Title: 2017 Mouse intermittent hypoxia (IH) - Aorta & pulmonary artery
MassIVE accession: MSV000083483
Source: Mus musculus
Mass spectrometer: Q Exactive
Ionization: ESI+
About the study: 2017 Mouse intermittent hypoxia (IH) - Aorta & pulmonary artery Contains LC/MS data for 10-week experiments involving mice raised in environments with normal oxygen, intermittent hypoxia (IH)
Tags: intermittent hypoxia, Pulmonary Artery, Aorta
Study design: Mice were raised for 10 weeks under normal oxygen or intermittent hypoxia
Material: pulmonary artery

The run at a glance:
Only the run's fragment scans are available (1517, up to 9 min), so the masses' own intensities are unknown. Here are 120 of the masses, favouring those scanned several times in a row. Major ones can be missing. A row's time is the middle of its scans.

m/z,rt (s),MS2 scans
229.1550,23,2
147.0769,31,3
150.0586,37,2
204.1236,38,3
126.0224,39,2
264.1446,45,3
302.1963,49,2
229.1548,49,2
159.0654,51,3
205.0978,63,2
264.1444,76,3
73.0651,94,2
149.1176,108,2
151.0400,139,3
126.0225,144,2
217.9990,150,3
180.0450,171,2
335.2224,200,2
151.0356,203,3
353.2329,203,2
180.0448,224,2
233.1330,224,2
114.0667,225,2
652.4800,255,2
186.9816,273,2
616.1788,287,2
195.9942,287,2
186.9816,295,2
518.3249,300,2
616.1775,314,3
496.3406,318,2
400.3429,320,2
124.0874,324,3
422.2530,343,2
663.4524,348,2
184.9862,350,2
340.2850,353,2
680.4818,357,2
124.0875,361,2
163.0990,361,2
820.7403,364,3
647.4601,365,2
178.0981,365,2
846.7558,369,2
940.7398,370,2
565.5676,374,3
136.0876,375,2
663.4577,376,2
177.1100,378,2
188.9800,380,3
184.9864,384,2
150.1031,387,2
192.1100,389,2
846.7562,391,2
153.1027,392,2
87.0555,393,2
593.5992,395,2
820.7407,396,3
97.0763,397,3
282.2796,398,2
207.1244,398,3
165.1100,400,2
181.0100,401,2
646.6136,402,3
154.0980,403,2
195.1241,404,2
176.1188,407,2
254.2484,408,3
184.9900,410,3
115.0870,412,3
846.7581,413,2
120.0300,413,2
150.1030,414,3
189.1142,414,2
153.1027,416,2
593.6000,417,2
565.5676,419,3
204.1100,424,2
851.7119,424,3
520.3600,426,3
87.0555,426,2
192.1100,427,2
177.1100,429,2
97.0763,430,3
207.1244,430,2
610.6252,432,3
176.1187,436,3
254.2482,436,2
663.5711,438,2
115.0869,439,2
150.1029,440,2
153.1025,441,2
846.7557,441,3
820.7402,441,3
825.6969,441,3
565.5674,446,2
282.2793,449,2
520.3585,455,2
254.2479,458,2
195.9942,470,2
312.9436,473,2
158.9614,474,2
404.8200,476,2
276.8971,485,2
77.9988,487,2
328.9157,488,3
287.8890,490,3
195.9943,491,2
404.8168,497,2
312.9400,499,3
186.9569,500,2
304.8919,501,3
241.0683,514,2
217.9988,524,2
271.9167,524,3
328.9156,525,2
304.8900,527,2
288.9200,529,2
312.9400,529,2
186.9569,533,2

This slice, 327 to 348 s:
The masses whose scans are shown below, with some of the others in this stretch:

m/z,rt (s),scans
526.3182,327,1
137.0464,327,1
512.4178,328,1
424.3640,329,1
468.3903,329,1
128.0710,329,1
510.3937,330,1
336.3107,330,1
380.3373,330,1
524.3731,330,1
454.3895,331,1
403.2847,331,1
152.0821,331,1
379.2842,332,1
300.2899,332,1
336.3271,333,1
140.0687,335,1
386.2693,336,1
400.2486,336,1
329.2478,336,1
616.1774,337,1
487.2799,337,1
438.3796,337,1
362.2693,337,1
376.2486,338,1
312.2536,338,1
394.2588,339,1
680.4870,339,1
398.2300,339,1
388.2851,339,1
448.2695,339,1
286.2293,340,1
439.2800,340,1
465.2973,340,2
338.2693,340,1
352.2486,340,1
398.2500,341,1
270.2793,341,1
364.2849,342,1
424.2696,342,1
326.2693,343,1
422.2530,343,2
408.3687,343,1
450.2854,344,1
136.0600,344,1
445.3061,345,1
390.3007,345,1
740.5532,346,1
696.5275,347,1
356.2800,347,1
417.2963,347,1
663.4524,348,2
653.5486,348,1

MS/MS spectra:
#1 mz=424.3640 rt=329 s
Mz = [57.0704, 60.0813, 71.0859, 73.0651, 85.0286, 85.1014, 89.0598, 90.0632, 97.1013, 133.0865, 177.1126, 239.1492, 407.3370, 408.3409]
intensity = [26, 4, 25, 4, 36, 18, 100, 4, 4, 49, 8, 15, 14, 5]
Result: Tentatively Laureth-5, CCCCCCCCCCCCOCCOCCOCCOCCOCCO or a related isomer (C22H46O6, [M+NH4]+).
Peaks:
407.3370: C22H47O6+ (NH3 lost)
239.1492: C10H23O6+
97.1013: C7H13+
85.1014: C6H13+
85.0286: C4H5O2+
73.0651: C4H9O+
71.0859: C5H11+
57.0704: C4H9+

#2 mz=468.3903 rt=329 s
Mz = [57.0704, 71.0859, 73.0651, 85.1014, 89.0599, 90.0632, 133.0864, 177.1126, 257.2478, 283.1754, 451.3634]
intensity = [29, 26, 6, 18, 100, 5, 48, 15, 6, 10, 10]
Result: Tentatively Hexaethylene glycol monododecyl ether, CCCCCCCCCCCCOCCOCCOCCOCCOCCOCCO or a related isomer (C24H50O7, [M+NH4]+). Class: Organooxygen compounds.
Peaks:
451.3634: C24H51O7+ (NH3 lost)
283.1754: C12H27O7+
257.2478: C16H33O2+
85.1014: C6H13+
73.0651: C4H9O+
71.0859: C5H11+
57.0704: C4H9+

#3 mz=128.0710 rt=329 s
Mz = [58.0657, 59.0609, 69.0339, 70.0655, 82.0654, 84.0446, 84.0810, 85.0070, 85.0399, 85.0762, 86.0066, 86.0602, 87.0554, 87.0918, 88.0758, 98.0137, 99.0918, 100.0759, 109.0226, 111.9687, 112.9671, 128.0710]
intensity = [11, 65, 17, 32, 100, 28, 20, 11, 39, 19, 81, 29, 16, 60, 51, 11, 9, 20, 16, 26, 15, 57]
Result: Ion formula C6H10NO2+; adduct and structure open. This scan alone may not settle the call.

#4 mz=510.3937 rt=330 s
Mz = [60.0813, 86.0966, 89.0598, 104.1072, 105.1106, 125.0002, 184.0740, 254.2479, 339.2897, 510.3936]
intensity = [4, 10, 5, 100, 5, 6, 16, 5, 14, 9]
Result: Likely formula C26H56NO6P ([M+H]+, ion C26H57NO6P+). Class: Glycerophospholipids.
Peaks:
510.3936: C26H57NO6P+ precursor
254.2479: C16H32NO+
184.0740: C5H15NO4P+
125.0002: C2H6O4P+
104.1072: C5H14NO+
86.0966: C5H12N+
60.0813: C3H10N+

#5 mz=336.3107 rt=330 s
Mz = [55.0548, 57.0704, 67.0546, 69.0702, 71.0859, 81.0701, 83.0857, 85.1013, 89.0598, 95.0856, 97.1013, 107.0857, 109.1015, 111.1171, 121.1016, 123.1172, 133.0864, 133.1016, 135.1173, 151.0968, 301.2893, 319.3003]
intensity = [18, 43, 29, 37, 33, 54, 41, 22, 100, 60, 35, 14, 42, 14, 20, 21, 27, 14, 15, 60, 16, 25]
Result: [M+NH4]+ of C18H38O4; probably Triethylene Glycol Monododecyl Ether, CCCCCCCCCCCCOCCOCCOCCO or a near isomer.
Peaks:
151.0968: C6H15O4+
135.1173: C10H15+
133.1016: C10H13+
123.1172: C9H15+
121.1016: C9H13+
111.1171: C8H15+
109.1015: C8H13+
107.0857: C8H11+
97.1013: C7H13+
95.0856: C7H11+
85.1013: C6H13+
83.0857: C6H11+
81.0701: C6H9+
71.0859: C5H11+
69.0702: C5H9+
67.0546: C5H7+
57.0704: C4H9+
55.0548: C4H7+

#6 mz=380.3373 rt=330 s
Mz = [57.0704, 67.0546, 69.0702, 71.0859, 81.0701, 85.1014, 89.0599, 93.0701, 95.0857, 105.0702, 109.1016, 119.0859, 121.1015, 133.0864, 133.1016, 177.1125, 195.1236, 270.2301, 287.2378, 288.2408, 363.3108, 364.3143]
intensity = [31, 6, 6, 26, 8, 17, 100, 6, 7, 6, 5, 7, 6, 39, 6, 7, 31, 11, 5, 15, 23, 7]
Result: [M+NH4]+ of C20H42O5; probably 3,6,9,12-Tetraoxatetracosan-1-ol, CCCCCCCCCCCCOCCOCCOCCOCCO or a near isomer. Class: Organooxygen compounds.
Peaks:
363.3108: C20H43O5+ (NH3 lost)
195.1236: C8H19O5+
133.1016: C10H13+
121.1015: C9H13+
119.0859: C9H11+
109.1016: C8H13+
105.0702: C8H9+
95.0857: C7H11+
93.0701: C7H9+
85.1014: C6H13+
81.0701: C6H9+
71.0859: C5H11+
69.0702: C5H9+
67.0546: C5H7+
57.0704: C4H9+

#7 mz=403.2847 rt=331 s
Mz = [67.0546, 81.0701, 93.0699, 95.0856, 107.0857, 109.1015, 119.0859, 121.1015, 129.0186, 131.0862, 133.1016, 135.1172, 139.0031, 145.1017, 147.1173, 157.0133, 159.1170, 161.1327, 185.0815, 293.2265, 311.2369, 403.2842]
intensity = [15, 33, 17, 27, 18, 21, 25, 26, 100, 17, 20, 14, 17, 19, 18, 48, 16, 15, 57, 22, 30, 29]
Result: Low-mass fragments fit 161.1327 C12H17+, 159.1170 C12H15+, 147.1173 C11H15+, 145.1017 C11H13+, 135.1172 C10H15+, 133.1016 C10H13+, 131.0862 C10H11+, 129.0186 C5H5O4+, 121.1015 C9H13+, 119.0859 C9H11+, 109.1015 C8H13+, 107.0857 C8H11+, 95.0856 C7H11+, 93.0699 C7H9+, 81.0701 C6H9+, 67.0546 C5H7+.

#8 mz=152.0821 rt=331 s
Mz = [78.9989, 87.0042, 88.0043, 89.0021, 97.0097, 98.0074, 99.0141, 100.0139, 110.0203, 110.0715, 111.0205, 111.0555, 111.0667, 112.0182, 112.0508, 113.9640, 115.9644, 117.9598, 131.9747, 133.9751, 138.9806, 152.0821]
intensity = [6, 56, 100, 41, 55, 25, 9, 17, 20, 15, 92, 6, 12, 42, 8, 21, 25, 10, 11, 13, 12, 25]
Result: Best ion formula, uncertain: C7H10N3O+. This spectrum alone may not be enough to confirm it. Some main peaks are unassigned, so the spectrum may be mixed.

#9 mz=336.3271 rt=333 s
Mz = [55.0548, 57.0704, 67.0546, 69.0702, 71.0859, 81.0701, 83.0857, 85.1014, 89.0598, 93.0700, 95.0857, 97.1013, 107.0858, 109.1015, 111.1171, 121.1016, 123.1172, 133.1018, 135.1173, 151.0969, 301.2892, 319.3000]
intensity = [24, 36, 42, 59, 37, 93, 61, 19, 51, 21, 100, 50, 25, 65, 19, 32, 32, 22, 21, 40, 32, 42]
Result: Ion formula C22H42NO+; adduct and structure open.
Peaks:
319.3000: C22H39O+ (NH3 lost)
301.2892: C22H37+ (H2O + NH3 lost)
135.1173: C10H15+
133.1018: C10H13+
123.1172: C9H15+
121.1016: C9H13+
111.1171: C8H15+
109.1015: C8H13+
107.0858: C8H11+
97.1013: C7H13+
95.0857: C7H11+
93.0700: C7H9+
85.1014: C6H13+
83.0857: C6H11+
81.0701: C6H9+
71.0859: C5H11+
69.0702: C5H9+
67.0546: C5H7+
57.0704: C4H9+
55.0548: C4H7+

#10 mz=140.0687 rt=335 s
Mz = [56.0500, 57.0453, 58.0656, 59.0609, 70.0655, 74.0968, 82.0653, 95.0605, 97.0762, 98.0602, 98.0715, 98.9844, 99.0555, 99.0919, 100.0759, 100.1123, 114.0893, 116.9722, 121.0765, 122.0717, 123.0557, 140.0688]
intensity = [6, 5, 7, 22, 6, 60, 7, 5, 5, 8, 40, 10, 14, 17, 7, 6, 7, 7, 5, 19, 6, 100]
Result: Low-mass fragments fit 100.0759 C5H10NO+, 99.0555 C4H7N2O+, 98.0715 C4H8N3+, 98.0602 C5H8NO+, 95.0605 C5H7N2+, 70.0655 C4H8N+, 59.0609 C2H7N2+, 58.0656 C3H8N+, 56.0500 C3H6N+.

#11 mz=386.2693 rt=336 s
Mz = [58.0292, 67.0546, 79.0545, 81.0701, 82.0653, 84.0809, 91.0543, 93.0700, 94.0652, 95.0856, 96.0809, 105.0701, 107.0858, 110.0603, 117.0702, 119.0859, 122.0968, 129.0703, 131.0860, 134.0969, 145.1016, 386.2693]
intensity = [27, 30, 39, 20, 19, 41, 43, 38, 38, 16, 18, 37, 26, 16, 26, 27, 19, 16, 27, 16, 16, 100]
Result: Ion formula C24H36NO3+; adduct and structure open.
Peaks:
386.2693: C24H36NO3+ precursor
145.1016: C11H13+
134.0969: C9H12N+
131.0860: C10H11+
129.0703: C10H9+
122.0968: C8H12N+
119.0859: C9H11+
117.0702: C9H9+
110.0603: C6H8NO+
107.0858: C8H11+
105.0701: C8H9+
96.0809: C6H10N+
95.0856: C7H11+
94.0652: C6H8N+
93.0700: C7H9+
91.0543: C7H7+
84.0809: C5H10N+
82.0653: C5H8N+
81.0701: C6H9+
79.0545: C6H7+
67.0546: C5H7+
58.0292: C2H4NO+

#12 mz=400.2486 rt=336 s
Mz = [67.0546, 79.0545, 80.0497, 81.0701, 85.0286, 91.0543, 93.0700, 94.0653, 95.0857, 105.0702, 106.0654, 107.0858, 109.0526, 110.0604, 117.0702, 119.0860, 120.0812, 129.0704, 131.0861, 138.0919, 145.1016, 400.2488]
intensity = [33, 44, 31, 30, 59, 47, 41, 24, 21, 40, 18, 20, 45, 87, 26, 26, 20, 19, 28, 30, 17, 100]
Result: Formula only (level 4): C24H33NO4, [M+H]+.
Peaks:
400.2488: C24H34NO4+ precursor
145.1016: C11H13+
138.0919: C8H12NO+
131.0861: C10H11+
129.0704: C10H9+
120.0812: C8H10N+
119.0860: C9H11+
117.0702: C9H9+
110.0604: C6H8NO+
109.0526: C6H7NO+•
107.0858: C8H11+
106.0654: C7H8N+
105.0702: C8H9+
95.0857: C7H11+
94.0653: C6H8N+
93.0700: C7H9+
91.0543: C7H7+
85.0286: C4H5O2+
81.0701: C6H9+
80.0497: C5H6N+
79.0545: C6H7+
67.0546: C5H7+

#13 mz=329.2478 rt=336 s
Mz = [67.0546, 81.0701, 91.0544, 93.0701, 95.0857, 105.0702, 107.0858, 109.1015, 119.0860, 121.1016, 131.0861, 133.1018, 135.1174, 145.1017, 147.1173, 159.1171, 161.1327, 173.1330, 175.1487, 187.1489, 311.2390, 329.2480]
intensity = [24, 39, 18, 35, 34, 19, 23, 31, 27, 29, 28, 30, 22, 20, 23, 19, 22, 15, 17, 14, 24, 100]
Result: Ion formula C22H33O2+; adduct and structure open. Class: Fatty Acyls.
Peaks:
329.2480: C22H33O2+ precursor
187.1489: C14H19+
175.1487: C13H19+
173.1330: C13H17+
161.1327: C12H17+
159.1171: C12H15+
147.1173: C11H15+
145.1017: C11H13+
135.1174: C10H15+
133.1018: C10H13+
131.0861: C10H11+
121.1016: C9H13+
119.0860: C9H11+
109.1015: C8H13+
107.0858: C8H11+
105.0702: C8H9+
95.0857: C7H11+
93.0701: C7H9+
91.0544: C7H7+
81.0701: C6H9+
67.0546: C5H7+

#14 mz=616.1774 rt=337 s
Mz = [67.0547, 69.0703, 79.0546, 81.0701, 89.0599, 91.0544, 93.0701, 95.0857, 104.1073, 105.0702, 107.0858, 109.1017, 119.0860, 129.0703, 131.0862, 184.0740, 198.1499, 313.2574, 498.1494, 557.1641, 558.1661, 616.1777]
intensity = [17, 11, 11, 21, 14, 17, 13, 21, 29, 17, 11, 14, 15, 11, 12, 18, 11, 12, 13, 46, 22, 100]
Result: Low-mass fragments fit 131.0862 C10H11+, 129.0703 C10H9+, 119.0860 C9H11+, 109.1017 C8H13+, 107.0858 C8H11+, 105.0702 C8H9+, 104.1073 C5H14NO+, 95.0857 C7H11+, 93.0701 C7H9+, 91.0544 C7H7+, 89.0599 C4H9O2+, 81.0701 C6H9+, 79.0546 C6H7+, 69.0703 C5H9+, 67.0547 C5H7+.

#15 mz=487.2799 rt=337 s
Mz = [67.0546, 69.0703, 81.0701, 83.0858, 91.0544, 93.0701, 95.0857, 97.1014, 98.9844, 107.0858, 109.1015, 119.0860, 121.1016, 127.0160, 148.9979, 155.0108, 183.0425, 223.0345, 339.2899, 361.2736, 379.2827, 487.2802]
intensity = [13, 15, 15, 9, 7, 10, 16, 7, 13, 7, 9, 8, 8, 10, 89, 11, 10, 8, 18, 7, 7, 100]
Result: Tentatively CCCCCCCCC=CCCCCCCCC(=O)OCC(O)COP(=O)(O)OCC or a related isomer (C23H45O7P, [M+Na]+). Class: Glycerophospholipids.
Ranked candidates for C23H45O7P [M+Na]+:
CCCCCCCCC=CCCCCCCCC(=O)OCC(O)COP(=O)(O)OCC: 0.44
CCCCCCCCC=CCCCCCCCC(=O)OCC(O)COP(=O)(OC)OC: 0.12
CCCCCCCCC=CCCCCCCCC(=O)OC(CO)COP(=O)(O)OCC (in silico): 0.03
something else: 0.41
Peaks:
487.2802: C23H45NaO7P+ precursor
379.2827: C21H40NaO4+
361.2736: C21H38NaO3+
339.2899: C21H39O3+
223.0345: C5H13NaO6P+
148.9979: C2H7NaO4P+
121.1016: C9H13+
119.0860: C9H11+
109.1015: C8H13+
107.0858: C8H11+
97.1014: C7H13+
95.0857: C7H11+
93.0701: C7H9+
91.0544: C7H7+
83.0858: C6H11+
81.0701: C6H9+
69.0703: C5H9+
67.0546: C5H7+

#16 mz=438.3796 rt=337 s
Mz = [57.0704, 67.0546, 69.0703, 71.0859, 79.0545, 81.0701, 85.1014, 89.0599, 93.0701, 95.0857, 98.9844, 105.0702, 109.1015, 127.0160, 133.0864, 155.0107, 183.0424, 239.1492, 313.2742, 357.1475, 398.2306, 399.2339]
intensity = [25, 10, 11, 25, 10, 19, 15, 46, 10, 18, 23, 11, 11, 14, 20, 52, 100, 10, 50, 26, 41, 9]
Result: Likely formula C23H48O6 ([M+NH4]+, ion C23H52NO6+).

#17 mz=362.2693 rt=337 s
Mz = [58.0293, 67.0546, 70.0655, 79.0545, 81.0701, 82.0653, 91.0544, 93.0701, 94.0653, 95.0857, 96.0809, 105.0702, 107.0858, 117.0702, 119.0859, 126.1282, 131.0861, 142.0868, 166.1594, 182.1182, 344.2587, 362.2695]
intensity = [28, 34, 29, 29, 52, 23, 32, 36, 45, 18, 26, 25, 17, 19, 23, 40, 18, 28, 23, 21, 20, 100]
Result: Ion formula C22H36NO3+; adduct and structure open.
Peaks:
362.2695: C22H36NO3+ precursor
344.2587: C22H34NO2+ (H2O lost)
182.1182: C10H16NO2+
166.1594: C11H20N+
142.0868: C7H12NO2+
131.0861: C10H11+
126.1282: C8H16N+
119.0859: C9H11+
117.0702: C9H9+
107.0858: C8H11+
105.0702: C8H9+
96.0809: C6H10N+
95.0857: C7H11+
94.0653: C6H8N+
93.0701: C7H9+
91.0544: C7H7+
82.0653: C5H8N+
81.0701: C6H9+
79.0545: C6H7+
70.0655: C4H8N+
67.0546: C5H7+
58.0293: C2H4NO+

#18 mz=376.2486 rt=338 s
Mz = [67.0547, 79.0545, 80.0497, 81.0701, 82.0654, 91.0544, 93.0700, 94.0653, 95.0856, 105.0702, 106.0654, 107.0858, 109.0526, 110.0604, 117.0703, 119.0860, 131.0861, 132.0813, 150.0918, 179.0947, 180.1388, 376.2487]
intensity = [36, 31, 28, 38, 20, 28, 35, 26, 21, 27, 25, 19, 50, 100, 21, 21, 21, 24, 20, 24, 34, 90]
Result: Ion formula C22H34NO4+; adduct and structure open.
Peaks:
376.2487: C22H34NO4+ precursor
180.1388: C11H18NO+
179.0947: C10H13NO2+•
150.0918: C9H12NO+
132.0813: C9H10N+
131.0861: C10H11+
119.0860: C9H11+
117.0703: C9H9+
110.0604: C6H8NO+
109.0526: C6H7NO+•
107.0858: C8H11+
106.0654: C7H8N+
105.0702: C8H9+
95.0856: C7H11+
94.0653: C6H8N+
93.0700: C7H9+
91.0544: C7H7+
82.0654: C5H8N+
81.0701: C6H9+
80.0497: C5H6N+
79.0545: C6H7+
67.0547: C5H7+

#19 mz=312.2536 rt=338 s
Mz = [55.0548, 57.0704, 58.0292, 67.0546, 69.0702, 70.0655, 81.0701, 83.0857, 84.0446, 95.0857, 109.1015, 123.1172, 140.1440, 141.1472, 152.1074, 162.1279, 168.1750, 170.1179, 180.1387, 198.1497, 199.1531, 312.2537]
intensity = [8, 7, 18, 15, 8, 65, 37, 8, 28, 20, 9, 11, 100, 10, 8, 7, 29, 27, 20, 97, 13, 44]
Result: Best ion formula, uncertain: C18H34NO3+.
Peaks:
312.2537: C18H34NO3+ precursor
198.1497: C11H20NO2+
180.1387: C11H18NO+
170.1179: C9H16NO2+
168.1750: C11H22N+
162.1279: C11H16N+
152.1074: C9H14NO+
140.1440: C9H18N+
123.1172: C9H15+
109.1015: C8H13+
95.0857: C7H11+
84.0446: C4H6NO+
83.0857: C6H11+
81.0701: C6H9+
70.0655: C4H8N+
69.0702: C5H9+
67.0546: C5H7+
58.0292: C2H4NO+
57.0704: C4H9+
55.0548: C4H7+

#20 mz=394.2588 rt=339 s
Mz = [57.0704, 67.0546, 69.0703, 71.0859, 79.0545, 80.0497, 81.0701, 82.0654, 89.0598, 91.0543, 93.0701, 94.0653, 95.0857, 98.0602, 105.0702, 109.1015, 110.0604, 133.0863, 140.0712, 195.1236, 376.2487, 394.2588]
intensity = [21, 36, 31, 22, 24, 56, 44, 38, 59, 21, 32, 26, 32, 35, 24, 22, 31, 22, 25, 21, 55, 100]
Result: Ion formula C22H36NO5+; adduct and structure open.
Peaks:
394.2588: C22H36NO5+ precursor
376.2487: C22H34NO4+ (H2O lost)
195.1236: C8H19O5+
140.0712: C7H10NO2+
110.0604: C6H8NO+
109.1015: C8H13+
105.0702: C8H9+
98.0602: C5H8NO+
95.0857: C7H11+
94.0653: C6H8N+
93.0701: C7H9+
91.0543: C7H7+
82.0654: C5H8N+
81.0701: C6H9+
80.0497: C5H6N+
79.0545: C6H7+
71.0859: C5H11+
69.0703: C5H9+
67.0546: C5H7+
57.0704: C4H9+

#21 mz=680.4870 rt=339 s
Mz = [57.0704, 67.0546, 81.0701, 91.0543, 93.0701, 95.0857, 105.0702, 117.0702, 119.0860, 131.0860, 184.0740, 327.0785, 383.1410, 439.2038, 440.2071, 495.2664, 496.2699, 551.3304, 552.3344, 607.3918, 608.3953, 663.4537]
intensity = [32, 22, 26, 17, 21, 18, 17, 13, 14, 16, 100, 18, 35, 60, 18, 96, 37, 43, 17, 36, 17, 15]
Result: Low-mass fragments fit 131.0860 C10H11+, 119.0860 C9H11+, 117.0702 C9H9+, 105.0702 C8H9+, 95.0857 C7H11+, 93.0701 C7H9+, 91.0543 C7H7+, 81.0701 C6H9+, 67.0546 C5H7+, 57.0704 C4H9+.

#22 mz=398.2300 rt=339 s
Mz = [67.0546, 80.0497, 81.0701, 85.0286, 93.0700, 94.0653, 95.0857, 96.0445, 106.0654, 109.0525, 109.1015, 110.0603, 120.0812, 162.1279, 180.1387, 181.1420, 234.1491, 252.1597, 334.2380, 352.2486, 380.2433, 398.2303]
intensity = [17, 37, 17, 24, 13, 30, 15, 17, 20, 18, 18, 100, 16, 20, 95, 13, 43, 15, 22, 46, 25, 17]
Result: Ion formula C22H33NNaO4+; adduct and structure open. Another ion of the same compound would help confirm this.
Peaks:
398.2303: C22H33NNaO4+ precursor
334.2380: C20H32NO3+ (C2HNaO lost)
252.1597: C14H22NO3+
234.1491: C14H20NO2+
180.1387: C11H18NO+
162.1279: C11H16N+
120.0812: C8H10N+
110.0603: C6H8NO+
109.1015: C8H13+
109.0525: C6H7NO+•
106.0654: C7H8N+
96.0445: C5H6NO+
95.0857: C7H11+
94.0653: C6H8N+
93.0700: C7H9+
85.0286: C4H5O2+
81.0701: C6H9+
80.0497: C5H6N+
67.0546: C5H7+

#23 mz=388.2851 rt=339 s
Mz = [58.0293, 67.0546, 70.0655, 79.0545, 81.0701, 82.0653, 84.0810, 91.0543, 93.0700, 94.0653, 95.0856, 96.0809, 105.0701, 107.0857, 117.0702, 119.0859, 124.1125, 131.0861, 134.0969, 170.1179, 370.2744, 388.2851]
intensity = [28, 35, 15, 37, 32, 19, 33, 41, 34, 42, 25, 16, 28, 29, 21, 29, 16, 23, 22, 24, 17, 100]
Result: Ion formula C24H38NO3+; adduct and structure open.
Peaks:
388.2851: C24H38NO3+ precursor
370.2744: C24H36NO2+ (H2O lost)
170.1179: C9H16NO2+
134.0969: C9H12N+
131.0861: C10H11+
124.1125: C8H14N+
119.0859: C9H11+
117.0702: C9H9+
107.0857: C8H11+
105.0701: C8H9+
96.0809: C6H10N+
95.0856: C7H11+
94.0653: C6H8N+
93.0700: C7H9+
91.0543: C7H7+
84.0810: C5H10N+
82.0653: C5H8N+
81.0701: C6H9+
79.0545: C6H7+
70.0655: C4H8N+
67.0546: C5H7+
58.0293: C2H4NO+

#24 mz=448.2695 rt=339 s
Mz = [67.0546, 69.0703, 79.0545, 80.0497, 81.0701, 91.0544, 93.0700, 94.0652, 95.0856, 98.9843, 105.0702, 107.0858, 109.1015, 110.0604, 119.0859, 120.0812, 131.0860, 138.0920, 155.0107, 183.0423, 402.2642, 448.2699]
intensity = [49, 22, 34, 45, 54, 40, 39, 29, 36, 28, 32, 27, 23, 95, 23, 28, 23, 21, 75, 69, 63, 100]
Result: Neutral losses: CH2O2 to 402.2642. Low-mass fragments fit 138.0920 C8H12NO+, 131.0860 C10H11+, 120.0812 C8H10N+, 119.0859 C9H11+, 110.0604 C6H8NO+, 109.1015 C8H13+, 107.0858 C8H11+, 105.0702 C8H9+, 95.0856 C7H11+, 94.0652 C6H8N+, 93.0700 C7H9+, 91.0544 C7H7+, 81.0701 C6H9+, 80.0497 C5H6N+, 79.0545 C6H7+, 69.0703 C5H9+, 67.0546 C5H7+.

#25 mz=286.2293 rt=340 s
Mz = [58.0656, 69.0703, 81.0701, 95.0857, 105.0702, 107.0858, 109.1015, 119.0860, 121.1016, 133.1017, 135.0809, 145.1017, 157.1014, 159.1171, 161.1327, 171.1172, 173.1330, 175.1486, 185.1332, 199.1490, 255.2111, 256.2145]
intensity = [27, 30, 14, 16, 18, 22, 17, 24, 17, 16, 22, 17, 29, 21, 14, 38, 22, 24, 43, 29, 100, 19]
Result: Low-mass fragments fit 173.1330 C13H17+, 171.1172 C13H15+, 161.1327 C12H17+, 159.1171 C12H15+, 157.1014 C12H13+, 145.1017 C11H13+, 133.1017 C10H13+, 121.1016 C9H13+, 119.0860 C9H11+, 109.1015 C8H13+, 107.0858 C8H11+, 105.0702 C8H9+, 95.0857 C7H11+, 81.0701 C6H9+, 69.0703 C5H9+, 58.0656 C3H8N+.

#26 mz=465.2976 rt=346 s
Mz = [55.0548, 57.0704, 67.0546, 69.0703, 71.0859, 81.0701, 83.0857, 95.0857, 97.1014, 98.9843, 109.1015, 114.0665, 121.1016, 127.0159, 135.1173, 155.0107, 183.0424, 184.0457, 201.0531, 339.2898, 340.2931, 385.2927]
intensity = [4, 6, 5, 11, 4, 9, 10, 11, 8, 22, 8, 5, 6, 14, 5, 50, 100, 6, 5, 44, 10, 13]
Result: Elutes with scan 15, and together they fit one molecule, C23H45O7P, as [M+Na]+ there and [M+H]+ here. Tentatively CCCCCCCCC=CCCCCCCCC(=O)OCC(O)COP(=O)(O)OCC or a related isomer (C23H45O7P, [M+H]+). Class: Glycerophospholipids.
Peaks:
339.2898: C21H39O3+
201.0531: C5H14O6P+
183.0424: C5H12O5P+
155.0107: C3H8O5P+
135.1173: C10H15+
127.0159: C2H8O4P+
121.1016: C9H13+
109.1015: C8H13+
98.9843: H4O4P+
97.1014: C7H13+
95.0857: C7H11+
83.0857: C6H11+
81.0701: C6H9+
71.0859: C5H11+
69.0703: C5H9+
67.0546: C5H7+
57.0704: C4H9+
55.0548: C4H7+

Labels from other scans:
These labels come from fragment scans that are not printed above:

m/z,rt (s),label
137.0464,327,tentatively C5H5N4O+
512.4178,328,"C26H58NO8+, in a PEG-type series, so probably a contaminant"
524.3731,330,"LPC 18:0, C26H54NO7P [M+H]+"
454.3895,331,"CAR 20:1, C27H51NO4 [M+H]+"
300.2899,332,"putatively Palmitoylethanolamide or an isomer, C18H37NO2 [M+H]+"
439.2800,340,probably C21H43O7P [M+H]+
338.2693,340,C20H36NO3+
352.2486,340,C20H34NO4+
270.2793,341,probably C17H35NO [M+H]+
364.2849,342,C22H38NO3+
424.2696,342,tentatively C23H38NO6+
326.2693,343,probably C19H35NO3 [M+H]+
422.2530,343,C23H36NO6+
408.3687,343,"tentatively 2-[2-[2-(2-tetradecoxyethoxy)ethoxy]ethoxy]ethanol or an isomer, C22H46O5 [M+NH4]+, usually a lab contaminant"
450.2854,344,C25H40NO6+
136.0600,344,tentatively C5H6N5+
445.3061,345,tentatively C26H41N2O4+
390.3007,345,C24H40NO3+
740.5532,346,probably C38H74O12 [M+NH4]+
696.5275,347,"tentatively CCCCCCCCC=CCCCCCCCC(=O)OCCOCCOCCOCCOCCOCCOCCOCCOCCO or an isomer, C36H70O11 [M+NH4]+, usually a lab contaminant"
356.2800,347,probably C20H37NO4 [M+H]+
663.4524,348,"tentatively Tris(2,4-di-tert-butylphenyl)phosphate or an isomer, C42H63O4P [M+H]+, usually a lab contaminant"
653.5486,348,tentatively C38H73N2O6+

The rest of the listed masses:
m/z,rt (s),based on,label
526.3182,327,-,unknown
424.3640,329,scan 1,"tentatively Laureth-5 or an isomer, C22H46O6 [M+NH4]+, usually a lab contaminant"
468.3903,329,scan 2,"tentatively Hexaethylene glycol monododecyl ether or an isomer, C24H50O7 [M+NH4]+, usually a lab contaminant"
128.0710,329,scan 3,probably C6H10NO2+
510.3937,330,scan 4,probably C26H56NO6P [M+H]+
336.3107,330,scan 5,"likely Triethylene Glycol Monododecyl Ether or an isomer, C18H38O4 [M+NH4]+, usually a lab contaminant"
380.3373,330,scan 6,"likely 3,6,9,12-Tetraoxatetracosan-1-ol or an isomer, C20H42O5 [M+NH4]+, usually a lab contaminant"
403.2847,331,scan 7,unknown
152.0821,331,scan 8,tentatively C7H10N3O+ (the spectrum may be mixed)
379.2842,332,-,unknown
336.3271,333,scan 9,C22H42NO+
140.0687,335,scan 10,unknown
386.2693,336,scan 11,C24H36NO3+
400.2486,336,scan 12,probably C24H33NO4 [M+H]+
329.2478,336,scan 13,C22H33O2+
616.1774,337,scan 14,unknown
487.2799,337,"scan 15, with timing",probably [M+Na]+ of the molecule that gives 465.2973 (tentatively CCCCCCCCC=CCCCCCCCC(=O)OCC(O)COP(=O)(O)OCC or an isomer)
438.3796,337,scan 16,probably C23H48O6 [M+NH4]+
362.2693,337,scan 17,C22H36NO3+
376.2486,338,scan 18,C22H34NO4+
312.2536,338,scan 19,tentatively C18H34NO3+
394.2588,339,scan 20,C22H36NO5+
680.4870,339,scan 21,unknown
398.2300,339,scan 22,probably C22H33NNaO4+
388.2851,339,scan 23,C24H38NO3+
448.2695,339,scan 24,unknown
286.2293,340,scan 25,unknown
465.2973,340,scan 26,"tentatively CCCCCCCCC=CCCCCCCCC(=O)OCC(O)COP(=O)(O)OCC or an isomer, C23H45O7P [M+H]+"
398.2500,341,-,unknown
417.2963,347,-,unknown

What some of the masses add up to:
- At 340 s, 2 masses probably come from one molecule, tentatively CCCCCCCCC=CCCCCCCCC(=O)OCC(O)COP(=O)(O)OCC or an isomer (C23H45O7P): 465.2973 [M+H]+ and 487.2799 [M+Na]+.